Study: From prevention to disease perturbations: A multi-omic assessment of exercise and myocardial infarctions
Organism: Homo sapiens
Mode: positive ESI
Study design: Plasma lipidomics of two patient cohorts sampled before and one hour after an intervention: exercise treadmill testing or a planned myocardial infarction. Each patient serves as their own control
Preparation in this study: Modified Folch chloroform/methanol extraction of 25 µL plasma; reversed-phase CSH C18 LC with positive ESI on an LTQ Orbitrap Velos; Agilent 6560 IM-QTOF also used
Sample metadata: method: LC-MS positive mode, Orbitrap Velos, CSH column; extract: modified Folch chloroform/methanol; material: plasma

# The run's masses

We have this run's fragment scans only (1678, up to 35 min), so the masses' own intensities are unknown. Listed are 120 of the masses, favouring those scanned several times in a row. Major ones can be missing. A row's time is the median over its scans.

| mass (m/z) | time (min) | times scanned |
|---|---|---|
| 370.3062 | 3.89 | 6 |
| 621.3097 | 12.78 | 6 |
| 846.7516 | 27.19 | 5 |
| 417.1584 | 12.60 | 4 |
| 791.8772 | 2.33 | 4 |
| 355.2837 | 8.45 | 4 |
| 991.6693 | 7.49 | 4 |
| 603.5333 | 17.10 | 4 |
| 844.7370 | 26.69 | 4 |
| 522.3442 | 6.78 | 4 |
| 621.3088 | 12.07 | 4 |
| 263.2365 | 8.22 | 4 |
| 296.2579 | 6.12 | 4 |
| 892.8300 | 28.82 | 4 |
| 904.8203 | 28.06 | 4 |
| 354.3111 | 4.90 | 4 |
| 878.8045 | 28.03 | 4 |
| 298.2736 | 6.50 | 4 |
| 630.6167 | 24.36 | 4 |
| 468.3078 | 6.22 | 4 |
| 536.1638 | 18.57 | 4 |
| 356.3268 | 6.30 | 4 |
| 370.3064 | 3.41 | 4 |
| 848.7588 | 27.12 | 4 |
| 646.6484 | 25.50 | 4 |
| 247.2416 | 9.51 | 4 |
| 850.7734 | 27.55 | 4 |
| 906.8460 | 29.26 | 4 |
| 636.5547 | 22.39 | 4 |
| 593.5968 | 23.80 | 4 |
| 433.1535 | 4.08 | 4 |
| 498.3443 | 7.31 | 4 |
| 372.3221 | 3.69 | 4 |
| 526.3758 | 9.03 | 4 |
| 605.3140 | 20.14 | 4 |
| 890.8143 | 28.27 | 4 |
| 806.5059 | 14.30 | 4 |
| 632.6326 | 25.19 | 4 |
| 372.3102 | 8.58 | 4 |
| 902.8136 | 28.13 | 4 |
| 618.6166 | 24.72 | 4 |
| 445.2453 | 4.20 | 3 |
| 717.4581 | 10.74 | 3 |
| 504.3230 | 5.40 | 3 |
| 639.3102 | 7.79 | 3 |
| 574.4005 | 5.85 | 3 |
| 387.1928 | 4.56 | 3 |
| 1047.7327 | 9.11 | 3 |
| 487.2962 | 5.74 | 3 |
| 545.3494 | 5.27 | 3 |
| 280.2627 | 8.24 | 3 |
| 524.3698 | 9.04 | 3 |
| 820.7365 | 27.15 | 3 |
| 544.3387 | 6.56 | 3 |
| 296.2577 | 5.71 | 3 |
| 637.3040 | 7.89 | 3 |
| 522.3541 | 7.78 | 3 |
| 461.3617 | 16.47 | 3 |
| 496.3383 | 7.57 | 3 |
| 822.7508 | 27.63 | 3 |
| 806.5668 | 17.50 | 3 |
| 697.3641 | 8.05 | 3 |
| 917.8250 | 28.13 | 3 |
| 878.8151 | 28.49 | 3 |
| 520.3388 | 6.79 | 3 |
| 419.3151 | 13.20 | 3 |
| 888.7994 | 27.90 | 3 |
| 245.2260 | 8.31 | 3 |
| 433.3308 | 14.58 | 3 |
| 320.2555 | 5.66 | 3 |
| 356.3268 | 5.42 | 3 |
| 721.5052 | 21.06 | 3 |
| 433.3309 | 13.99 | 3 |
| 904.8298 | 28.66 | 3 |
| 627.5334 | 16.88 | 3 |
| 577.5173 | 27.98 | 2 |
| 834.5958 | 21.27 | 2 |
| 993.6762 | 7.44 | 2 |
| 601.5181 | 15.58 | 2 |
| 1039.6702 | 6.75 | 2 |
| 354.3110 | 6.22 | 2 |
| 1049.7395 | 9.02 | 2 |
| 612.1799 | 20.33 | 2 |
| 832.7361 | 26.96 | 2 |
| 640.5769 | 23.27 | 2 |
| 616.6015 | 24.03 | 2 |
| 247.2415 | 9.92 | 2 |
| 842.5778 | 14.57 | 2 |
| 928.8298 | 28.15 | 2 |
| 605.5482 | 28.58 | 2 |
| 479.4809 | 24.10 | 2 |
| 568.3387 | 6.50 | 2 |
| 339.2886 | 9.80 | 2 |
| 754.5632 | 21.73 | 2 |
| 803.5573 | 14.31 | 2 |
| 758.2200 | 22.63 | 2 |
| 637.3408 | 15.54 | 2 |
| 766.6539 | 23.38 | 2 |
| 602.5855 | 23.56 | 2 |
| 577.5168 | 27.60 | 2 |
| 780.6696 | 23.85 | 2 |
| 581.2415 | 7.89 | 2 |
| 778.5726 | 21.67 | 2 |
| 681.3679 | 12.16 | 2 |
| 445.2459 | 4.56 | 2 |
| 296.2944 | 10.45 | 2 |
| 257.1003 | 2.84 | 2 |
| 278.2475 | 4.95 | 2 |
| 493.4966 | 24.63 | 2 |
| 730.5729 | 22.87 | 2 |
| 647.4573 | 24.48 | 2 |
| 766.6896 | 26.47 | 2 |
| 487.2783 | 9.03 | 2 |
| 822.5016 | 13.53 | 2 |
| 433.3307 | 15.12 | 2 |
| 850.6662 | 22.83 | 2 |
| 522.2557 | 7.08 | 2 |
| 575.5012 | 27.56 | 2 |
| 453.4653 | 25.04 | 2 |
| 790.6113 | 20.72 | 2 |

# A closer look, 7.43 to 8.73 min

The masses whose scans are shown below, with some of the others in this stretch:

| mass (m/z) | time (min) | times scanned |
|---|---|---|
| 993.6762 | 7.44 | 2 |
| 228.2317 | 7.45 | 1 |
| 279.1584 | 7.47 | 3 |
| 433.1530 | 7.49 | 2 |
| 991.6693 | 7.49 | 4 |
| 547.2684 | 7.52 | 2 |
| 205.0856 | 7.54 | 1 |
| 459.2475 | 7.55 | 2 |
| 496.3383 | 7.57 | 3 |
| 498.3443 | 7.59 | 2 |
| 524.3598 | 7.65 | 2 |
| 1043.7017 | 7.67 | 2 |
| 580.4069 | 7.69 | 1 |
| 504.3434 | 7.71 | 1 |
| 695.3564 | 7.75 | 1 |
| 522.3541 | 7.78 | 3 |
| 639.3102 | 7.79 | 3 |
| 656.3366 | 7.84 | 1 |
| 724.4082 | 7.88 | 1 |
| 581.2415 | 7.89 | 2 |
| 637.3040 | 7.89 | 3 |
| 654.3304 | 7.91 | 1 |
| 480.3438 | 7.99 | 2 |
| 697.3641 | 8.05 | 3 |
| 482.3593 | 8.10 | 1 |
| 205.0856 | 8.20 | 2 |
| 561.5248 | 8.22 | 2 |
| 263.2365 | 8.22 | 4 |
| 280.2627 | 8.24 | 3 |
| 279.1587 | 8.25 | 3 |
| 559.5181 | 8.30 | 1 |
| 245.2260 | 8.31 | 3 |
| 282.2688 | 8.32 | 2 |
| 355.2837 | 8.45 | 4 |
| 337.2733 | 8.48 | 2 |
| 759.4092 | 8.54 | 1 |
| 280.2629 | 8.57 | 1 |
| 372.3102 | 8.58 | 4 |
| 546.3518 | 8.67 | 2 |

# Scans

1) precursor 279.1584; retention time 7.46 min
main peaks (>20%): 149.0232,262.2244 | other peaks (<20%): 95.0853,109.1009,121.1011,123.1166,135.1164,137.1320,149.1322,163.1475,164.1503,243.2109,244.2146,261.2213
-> Likely formula C16H22O4 ([M+H]+, ion C16H23O4+).
Annotated peaks: 149.0232 C8H5O3+ | 95.0853 C7H11+

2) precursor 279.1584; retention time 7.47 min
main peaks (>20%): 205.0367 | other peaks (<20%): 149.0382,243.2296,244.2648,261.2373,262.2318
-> Ion formula probably C16H23O4+. Much of the strong signal is not assigned to this ion.

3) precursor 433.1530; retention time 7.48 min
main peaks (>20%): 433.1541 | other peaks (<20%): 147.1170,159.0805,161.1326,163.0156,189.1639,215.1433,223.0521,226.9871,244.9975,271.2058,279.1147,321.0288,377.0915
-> Losses from the precursor: C4H8 to 377.0915. Low-mass fragments fit 161.1326 C12H17+, 147.1170 C11H15+. Ranked ion formulas (unconfirmed): C19H31O7P2+, score 0.43; C24H27NaO4P+, score 0.13. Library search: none.

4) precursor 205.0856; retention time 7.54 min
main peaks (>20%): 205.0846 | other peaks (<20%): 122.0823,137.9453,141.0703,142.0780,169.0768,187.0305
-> Ion formula probably C12H13O3+. A better scan would help confirm this.

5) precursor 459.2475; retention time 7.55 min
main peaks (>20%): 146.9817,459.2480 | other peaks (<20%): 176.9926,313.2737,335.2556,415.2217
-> Tentatively C=COP(=O)(O)OCC(O)COC(=O)CCCCCCCCCCCCCCC or a related isomer (C21H41O7P, [M+Na]+). Class: Glycerophospholipids.
Annotated peaks: 459.2480 C21H41NaO7P+ (precursor) | 415.2217 C19H37NaO6P+ | 313.2737 C19H37O3+ | 146.9817 C2H5NaO4P+
Candidates for C21H41O7P [M+Na]+, with the chance of each: 25% C=COP(=O)(O)OCC(O)COC(=O)CCCCCCCCCCCCCCC | 10% CCCCCCCCCCCCCCCC(=O)OCC(O)COP1(=O)OCCO1 (in silico) | 65% other

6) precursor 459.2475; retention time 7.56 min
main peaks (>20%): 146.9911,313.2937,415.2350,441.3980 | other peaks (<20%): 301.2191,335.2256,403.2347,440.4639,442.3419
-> Ion formula probably C21H41NaO7P+. A better scan would help confirm this.

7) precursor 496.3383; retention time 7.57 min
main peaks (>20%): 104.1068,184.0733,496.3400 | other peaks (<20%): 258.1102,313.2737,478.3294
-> [M+H]+ of LPC 16:0, C24H50NO7P (rule-based lipid annotation).
Annotated peaks: 496.3400 C24H51NO7P+ (precursor) | 478.3294 C24H49NO6P+ | 184.0733 C5H15NO4P+ | 104.1068 C5H14NO+

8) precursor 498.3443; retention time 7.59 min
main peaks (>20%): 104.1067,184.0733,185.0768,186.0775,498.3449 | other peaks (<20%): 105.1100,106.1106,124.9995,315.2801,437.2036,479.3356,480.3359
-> Ion formula probably C24H51NO7P+. The selected precursor is its M+2 isotope peak.

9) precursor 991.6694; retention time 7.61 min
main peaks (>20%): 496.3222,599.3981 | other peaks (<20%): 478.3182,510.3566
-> Appears at about the same time as scan 7, and together they fit one molecule, C24H50NO7P, as [M+H]+ there and [2M+H]+ here. The ion is then C48H101N2O14P2+.
Annotated peaks: 496.3222 C34H42NO2+

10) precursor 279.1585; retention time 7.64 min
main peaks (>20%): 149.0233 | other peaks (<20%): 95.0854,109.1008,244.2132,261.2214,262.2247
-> Likely formula C16H22O4 ([M+H]+, ion C16H23O4+). Class: Benzene and substituted derivatives.
Annotated peaks: 149.0233 C8H5O3+

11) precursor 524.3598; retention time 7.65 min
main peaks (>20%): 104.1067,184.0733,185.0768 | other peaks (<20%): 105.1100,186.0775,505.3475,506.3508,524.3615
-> Ion formula probably C26H53NO7P+. Class: Glycerophospholipids. The selected precursor is its M+2 isotope peak.

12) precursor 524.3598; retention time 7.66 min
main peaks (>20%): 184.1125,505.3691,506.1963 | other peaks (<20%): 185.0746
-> Ion formula probably C26H53NO7P+. The selected precursor is its M+2 isotope peak.

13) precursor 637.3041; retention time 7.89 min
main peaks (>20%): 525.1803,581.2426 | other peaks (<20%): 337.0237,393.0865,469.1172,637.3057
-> Losses from the precursor: C4H8 to 581.2426. Ranked ion formulas (unconfirmed): C27H50NaO15+, score 0.41. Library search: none.

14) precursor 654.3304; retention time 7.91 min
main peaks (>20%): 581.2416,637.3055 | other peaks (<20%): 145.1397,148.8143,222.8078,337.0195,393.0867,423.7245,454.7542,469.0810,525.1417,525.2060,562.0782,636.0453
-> Ion formula probably C33H54NO8P2+. This spectrum alone may not be enough to confirm it.
Annotated peaks: 637.3055 C33H51O8P2+ | 581.2416 C29H43O8P2+ | 393.0867 C15H23O8P2+
Candidates for C33H50O8P2 [M+NH4]+, with the chance of each: 34% CC(C)(C)c1ccc(OP2(=O)OCC3(CO2)COP(=O)(Oc2ccc(C(C)(C)C)cc2C(C)(C)C)OC3)c(C(C)(C)C)c1 | 66% other

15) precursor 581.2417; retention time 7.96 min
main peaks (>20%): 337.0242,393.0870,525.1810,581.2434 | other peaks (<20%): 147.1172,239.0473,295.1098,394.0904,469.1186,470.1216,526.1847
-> Losses from the precursor: C4H8 to 525.1810. Low-mass fragments fit 147.1172 C11H15+. No confident formula. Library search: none.

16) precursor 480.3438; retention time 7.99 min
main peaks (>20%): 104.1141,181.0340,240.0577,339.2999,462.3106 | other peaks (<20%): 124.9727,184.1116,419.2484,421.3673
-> Ion formula probably C24H51NO6P+.

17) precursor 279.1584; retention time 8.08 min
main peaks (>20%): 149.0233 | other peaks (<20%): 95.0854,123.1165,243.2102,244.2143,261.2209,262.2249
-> Likely formula C16H22O4 ([M+H]+, ion C16H23O4+). Class: Benzene and substituted derivatives.
Annotated peaks: 149.0233 C8H5O3+

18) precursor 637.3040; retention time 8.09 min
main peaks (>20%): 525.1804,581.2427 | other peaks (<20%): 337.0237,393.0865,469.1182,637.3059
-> Losses from the precursor: C4H8 to 581.2427. Ranked ion formulas (unconfirmed): C27H50NaO15+, score 0.40. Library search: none.

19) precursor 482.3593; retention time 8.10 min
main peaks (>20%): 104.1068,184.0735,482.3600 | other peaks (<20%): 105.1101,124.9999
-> Likely the lipid LPC O-16:0 (C24H52NO6P, [M+H]+).
Annotated peaks: 482.3600 C24H53NO6P+ (precursor) | 184.0735 C5H15NO4P+ | 124.9999 C2H6O4P+ | 104.1068 C5H14NO+

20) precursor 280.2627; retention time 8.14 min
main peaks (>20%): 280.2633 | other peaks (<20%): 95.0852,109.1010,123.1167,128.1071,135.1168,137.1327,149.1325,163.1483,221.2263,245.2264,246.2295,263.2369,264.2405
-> Tentatively the lipid FA 18:2 amide (C18H33NO, [M+H]+).
Annotated peaks: 280.2633 C18H34NO+ (precursor) | 263.2369 C18H31O+ | 245.2264 C18H29+ | 221.2263 C16H29+ | 163.1483 C12H19+ | 149.1325 C11H17+ | 137.1327 C10H17+ | 135.1168 C10H15+ | 128.1071 C7H14NO+ | 123.1167 C9H15+ | 109.1010 C8H13+ | 95.0852 C7H11+

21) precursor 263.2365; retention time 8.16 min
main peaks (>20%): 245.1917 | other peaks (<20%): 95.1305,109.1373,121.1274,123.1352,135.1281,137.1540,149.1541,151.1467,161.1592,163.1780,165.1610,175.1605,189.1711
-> Elutes with scan 20, and the two masses fit one molecule, C18H33NO, as [M+H]+ there and [M+H-NH3]+ here. That would make the ion C18H31O+.

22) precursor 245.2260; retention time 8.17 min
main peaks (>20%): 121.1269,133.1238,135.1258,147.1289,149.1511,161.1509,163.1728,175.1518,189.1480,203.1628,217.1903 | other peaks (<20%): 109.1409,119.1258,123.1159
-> Ion formula C18H29+; adduct and structure open. May be an in-source fragment. Much of the strong signal is not assigned to this ion.

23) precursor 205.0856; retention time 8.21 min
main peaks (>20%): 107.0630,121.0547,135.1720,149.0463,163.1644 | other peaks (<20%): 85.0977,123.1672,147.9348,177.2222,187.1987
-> Ion formula C12H13O3+; adduct and structure open. A better scan would help confirm this. Much of the strong signal is not assigned to this ion.

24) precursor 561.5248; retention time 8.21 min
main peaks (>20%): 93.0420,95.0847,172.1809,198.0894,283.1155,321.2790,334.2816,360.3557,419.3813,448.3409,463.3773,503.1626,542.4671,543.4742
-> Low-mass fragments fit 172.1809 C9H22N3+. No confident formula. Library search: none.

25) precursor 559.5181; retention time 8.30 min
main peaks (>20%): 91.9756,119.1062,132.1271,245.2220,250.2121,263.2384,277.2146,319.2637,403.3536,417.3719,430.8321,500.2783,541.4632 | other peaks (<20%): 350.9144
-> Elutes with scan 20, and together they fit one molecule, C18H33NO, as [M+H]+ there and [2M+H]+ here. The ion is then C36H67N2O2+.

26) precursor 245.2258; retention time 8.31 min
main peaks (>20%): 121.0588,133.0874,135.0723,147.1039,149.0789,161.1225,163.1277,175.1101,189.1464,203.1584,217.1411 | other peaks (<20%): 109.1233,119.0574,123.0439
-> Ion formula probably C18H29+. Another ion of the same compound would help confirm this. Much of the strong signal is not assigned to this ion.

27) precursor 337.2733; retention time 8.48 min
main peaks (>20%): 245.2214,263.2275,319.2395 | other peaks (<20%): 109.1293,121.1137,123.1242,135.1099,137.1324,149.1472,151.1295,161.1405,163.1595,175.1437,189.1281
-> Ion formula probably C21H37O3+. Much of the strong signal is not assigned to this ion.

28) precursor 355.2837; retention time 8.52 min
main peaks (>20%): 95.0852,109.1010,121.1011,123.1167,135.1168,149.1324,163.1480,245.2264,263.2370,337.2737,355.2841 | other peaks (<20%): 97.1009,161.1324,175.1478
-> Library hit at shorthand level: MG 18:2 | C21H38O4 | [M+H]+. Double-bond position and branching are not determined.
Annotated peaks: 355.2841 C21H39O4+ (precursor) | 337.2737 C21H37O3+ | 263.2370 C18H31O+ | 245.2264 C18H29+ | 175.1478 C13H19+ | 163.1480 C12H19+ | 161.1324 C12H17+ | 149.1324 C11H17+ | 135.1168 C10H15+ | 123.1167 C9H15+ | 121.1011 C9H13+ | 109.1010 C8H13+ | 97.1009 C7H13+ | 95.0852 C7H11+

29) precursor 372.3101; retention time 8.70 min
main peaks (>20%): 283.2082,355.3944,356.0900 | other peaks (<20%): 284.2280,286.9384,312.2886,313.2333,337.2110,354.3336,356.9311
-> Ion formula probably C21H42NO4+. Much of the strong signal is not assigned to this ion.

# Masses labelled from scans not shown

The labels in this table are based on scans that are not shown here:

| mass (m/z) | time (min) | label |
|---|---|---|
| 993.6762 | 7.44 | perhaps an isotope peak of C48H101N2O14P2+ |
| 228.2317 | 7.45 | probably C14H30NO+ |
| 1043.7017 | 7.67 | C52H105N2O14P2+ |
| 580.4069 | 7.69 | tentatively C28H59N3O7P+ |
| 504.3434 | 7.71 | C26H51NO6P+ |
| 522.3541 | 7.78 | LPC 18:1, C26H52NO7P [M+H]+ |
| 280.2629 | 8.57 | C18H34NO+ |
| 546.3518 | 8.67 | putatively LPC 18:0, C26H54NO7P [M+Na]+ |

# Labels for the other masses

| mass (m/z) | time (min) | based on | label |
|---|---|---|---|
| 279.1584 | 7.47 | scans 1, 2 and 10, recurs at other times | probably C16H22O4 [M+H]+ (perhaps background, or a peak's tail) |
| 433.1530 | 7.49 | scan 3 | unknown |
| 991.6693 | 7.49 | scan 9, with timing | probably [2M+H]+ of the molecule that gives 496.3383 (LPC 16:0) |
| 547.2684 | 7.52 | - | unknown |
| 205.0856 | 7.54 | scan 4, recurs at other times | tentatively C12H13O3+ (perhaps background, or a peak's tail) |
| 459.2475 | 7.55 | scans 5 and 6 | tentatively C=COP(=O)(O)OCC(O)COC(=O)CCCCCCCCCCCCCCC or an isomer, C21H41O7P [M+Na]+ |
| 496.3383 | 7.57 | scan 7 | LPC 16:0, C24H50NO7P [M+H]+ |
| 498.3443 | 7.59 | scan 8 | perhaps an isotope peak of C24H51NO7P+ |
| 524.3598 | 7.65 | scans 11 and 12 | perhaps an isotope peak of C26H53NO7P+ |
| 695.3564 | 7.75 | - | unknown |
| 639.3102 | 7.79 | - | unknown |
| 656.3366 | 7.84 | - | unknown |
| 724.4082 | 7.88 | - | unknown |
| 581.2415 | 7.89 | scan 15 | unknown |
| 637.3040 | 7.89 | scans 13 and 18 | unknown |
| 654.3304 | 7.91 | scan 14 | tentatively C33H54NO8P2+ |
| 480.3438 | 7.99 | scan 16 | tentatively C24H51NO6P+ |
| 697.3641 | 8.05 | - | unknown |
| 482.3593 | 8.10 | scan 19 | likely LPC O-16:0, C24H52NO6P [M+H]+ |
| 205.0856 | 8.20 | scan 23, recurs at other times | probably C12H13O3+ (the spectrum may be mixed) (perhaps background, or a peak's tail) |
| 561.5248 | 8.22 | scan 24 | unknown |
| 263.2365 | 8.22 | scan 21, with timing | probably [M+H-NH3]+ of the molecule that gives 280.2627 (tentatively FA 18:2 amide) |
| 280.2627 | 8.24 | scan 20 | tentatively FA 18:2 amide, C18H33NO [M+H]+ |
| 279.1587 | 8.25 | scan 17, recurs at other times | probably C16H22O4 [M+H]+ (perhaps background, or a peak's tail) |
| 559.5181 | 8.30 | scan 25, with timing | probably [2M+H]+ of the molecule that gives 280.2627 (tentatively FA 18:2 amide) |
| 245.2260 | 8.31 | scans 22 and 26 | probably C18H29+ (the spectrum may be mixed) |
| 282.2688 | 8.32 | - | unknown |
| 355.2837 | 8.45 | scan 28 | putatively MG 18:2, C21H38O4 [M+H]+ |
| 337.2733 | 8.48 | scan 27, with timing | probably [M+H-H2O]+ of the molecule that gives 355.2837 (putatively MG 18:2) |
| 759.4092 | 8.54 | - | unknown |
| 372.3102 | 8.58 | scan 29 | tentatively C21H42NO4+ (the spectrum may be mixed) |

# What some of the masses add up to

- At 7.57 min, 2 masses probably come from one molecule, LPC 16:0 (C24H50NO7P): 496.3383 [M+H]+ and 991.6693 [2M+H]+.
- At 8.24 min, 3 masses probably come from one molecule, tentatively FA 18:2 amide (C18H33NO): 280.2627 [M+H]+, 559.5181 [2M+H]+ and 263.2365 [M+H-NH3]+.
- At 8.45 min, 2 masses probably come from one molecule, putatively MG 18:2 (C21H38O4): 355.2837 [M+H]+ and 337.2733 [M+H-H2O]+.